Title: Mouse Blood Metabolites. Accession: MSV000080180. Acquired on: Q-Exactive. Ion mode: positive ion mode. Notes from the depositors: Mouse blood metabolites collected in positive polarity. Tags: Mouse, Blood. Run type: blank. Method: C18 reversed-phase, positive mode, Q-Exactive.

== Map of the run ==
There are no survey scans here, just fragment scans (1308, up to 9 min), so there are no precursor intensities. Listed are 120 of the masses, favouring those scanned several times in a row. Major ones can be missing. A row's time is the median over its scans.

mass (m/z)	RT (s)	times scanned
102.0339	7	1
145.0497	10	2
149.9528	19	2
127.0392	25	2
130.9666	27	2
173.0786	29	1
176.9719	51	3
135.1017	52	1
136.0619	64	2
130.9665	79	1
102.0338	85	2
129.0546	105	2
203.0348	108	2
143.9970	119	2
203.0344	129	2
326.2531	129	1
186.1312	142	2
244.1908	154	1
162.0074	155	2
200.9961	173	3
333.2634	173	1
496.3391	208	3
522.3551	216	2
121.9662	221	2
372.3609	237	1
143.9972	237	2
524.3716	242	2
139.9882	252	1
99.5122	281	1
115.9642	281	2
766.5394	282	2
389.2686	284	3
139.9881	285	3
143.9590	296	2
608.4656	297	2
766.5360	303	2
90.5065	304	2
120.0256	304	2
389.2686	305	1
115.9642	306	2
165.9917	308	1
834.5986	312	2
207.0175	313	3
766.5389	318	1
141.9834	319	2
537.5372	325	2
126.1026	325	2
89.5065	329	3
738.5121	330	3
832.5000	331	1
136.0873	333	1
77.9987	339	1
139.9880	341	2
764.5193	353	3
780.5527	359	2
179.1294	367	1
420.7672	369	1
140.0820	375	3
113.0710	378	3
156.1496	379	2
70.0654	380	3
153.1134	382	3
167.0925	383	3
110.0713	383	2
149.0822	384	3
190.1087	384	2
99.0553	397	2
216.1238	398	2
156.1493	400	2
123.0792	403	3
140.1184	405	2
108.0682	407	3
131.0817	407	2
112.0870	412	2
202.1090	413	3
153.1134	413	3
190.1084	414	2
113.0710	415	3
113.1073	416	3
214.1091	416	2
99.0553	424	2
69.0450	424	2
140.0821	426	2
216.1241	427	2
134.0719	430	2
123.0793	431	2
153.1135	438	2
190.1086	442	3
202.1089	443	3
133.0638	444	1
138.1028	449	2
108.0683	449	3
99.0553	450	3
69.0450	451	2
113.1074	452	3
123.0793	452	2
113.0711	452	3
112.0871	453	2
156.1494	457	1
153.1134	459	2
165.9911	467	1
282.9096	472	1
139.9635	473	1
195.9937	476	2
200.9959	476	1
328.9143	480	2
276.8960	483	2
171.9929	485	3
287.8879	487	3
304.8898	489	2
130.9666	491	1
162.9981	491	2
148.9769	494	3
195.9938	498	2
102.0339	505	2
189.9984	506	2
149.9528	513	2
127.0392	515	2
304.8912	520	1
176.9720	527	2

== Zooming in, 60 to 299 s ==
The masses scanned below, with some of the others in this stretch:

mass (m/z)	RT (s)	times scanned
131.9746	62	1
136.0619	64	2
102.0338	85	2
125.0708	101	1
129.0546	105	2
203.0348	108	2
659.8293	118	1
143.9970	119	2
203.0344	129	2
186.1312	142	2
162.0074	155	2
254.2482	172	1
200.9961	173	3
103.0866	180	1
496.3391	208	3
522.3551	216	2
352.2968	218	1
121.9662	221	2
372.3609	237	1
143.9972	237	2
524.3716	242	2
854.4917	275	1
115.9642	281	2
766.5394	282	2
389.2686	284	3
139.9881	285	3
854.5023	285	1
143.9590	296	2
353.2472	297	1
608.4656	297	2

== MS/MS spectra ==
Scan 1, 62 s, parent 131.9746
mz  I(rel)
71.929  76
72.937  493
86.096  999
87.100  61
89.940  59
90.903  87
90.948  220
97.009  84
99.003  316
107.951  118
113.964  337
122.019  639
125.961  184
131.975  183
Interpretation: Probably not a sample metabolite as such: iron adduct ion, FeC2H6NO2+.

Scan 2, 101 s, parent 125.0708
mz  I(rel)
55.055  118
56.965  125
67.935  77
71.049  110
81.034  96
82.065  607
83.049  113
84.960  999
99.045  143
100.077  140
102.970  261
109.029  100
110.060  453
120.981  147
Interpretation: Fragments: 83.049 C5H7O+, 82.065 C5H8N+, 55.055 C4H7+. Best ion formula, uncertain: C6H9N2O+. Some main peaks are unassigned, so the spectrum may be mixed.

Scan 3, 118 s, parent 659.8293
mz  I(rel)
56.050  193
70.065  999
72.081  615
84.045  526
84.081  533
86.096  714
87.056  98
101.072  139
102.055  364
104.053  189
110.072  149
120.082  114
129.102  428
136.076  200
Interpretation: Fragments with one fitting formula: 86.096 C5H12N+, 84.081 C5H10N+, 84.045 C4H6NO+, 72.081 C4H10N+, 70.065 C4H8N+. Often a marker: 86.096 (leucine or isoleucine immonium), 84.081 (lysine or pipecolate immonium), 84.045 (glutamate or glutamine fragment); isomers are possible.

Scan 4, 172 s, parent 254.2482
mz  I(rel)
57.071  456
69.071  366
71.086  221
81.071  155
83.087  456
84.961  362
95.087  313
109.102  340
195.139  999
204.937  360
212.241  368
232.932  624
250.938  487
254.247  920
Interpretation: Ion formula C16H32NO+; adduct and structure open. This scan alone may not settle the call.

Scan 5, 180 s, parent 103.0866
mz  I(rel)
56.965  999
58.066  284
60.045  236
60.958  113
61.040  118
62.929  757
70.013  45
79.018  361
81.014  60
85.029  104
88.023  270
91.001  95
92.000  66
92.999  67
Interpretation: Ion formula C4H11N2O+; adduct and structure open. This scan alone may not settle the call. Some main peaks are unassigned, so the spectrum may be mixed.

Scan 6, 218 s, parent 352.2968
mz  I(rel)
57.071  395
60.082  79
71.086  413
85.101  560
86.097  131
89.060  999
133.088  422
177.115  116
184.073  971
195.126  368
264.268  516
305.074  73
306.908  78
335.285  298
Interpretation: Fragments with one fitting formula: 89.060 C4H9O2+, 85.101 C6H13+. Often a marker: 89.060 (polyethylene glycol unit); isomers are possible.

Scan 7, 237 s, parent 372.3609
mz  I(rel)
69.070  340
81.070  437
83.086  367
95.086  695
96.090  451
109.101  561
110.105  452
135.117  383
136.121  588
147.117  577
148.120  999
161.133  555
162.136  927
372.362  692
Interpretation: Fragments with one fitting formula: 161.133 C12H17+, 147.117 C11H15+, 109.101 C8H13+, 95.086 C7H11+, 81.070 C6H9+.

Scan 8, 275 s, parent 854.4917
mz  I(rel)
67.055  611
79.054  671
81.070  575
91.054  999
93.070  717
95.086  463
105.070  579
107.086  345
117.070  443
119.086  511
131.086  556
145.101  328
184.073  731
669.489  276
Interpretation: Fragments with one fitting formula: 105.070 C8H9+, 93.070 C7H9+, 91.054 C7H7+, 79.054 C6H7+, 67.055 C5H7+. Often a marker: 91.054 (benzyl or tropylium); isomers are possible.

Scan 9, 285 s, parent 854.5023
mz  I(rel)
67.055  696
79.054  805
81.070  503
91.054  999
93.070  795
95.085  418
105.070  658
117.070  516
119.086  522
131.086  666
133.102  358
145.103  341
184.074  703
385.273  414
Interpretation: Fragments with one fitting formula: 131.086 C10H11+, 93.070 C7H9+, 91.054 C7H7+, 79.054 C6H7+, 67.055 C5H7+. Often a marker: 91.054 (benzyl or tropylium); isomers are possible.

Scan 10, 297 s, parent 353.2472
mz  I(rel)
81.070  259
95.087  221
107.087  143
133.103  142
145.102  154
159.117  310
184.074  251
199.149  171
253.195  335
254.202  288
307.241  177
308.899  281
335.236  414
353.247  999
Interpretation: Tentative formulas, best first: C24H33O2+, score 0.92. Assuming C24H33O2+: fragment formulas: 335.236 C24H31O+, 253.195 C19H25+. Neutral losses: H2O to 335.236, CH2O2 to 307.241.

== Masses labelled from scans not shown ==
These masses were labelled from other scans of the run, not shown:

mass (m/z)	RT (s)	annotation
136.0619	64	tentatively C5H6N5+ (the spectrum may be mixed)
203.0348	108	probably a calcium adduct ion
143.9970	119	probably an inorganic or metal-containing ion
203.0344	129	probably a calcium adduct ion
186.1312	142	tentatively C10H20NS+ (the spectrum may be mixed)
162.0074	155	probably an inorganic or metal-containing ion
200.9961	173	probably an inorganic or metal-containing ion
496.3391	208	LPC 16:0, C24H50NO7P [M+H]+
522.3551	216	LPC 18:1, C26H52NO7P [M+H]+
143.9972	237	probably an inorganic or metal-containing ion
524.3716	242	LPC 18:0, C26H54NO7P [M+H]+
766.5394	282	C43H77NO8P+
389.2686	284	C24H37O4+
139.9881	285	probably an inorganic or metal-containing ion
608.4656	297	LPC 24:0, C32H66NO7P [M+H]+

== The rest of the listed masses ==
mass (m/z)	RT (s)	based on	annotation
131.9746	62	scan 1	probably an iron adduct ion
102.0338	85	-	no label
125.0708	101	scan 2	tentatively C6H9N2O+ (the spectrum may be mixed)
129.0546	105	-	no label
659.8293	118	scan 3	no label
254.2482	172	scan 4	probably C16H32NO+
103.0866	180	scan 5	probably C4H11N2O+ (the spectrum may be mixed)
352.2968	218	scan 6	no label
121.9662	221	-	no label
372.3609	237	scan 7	no label
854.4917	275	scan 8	no label
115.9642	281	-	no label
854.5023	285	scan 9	no label
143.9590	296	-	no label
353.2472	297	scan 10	no label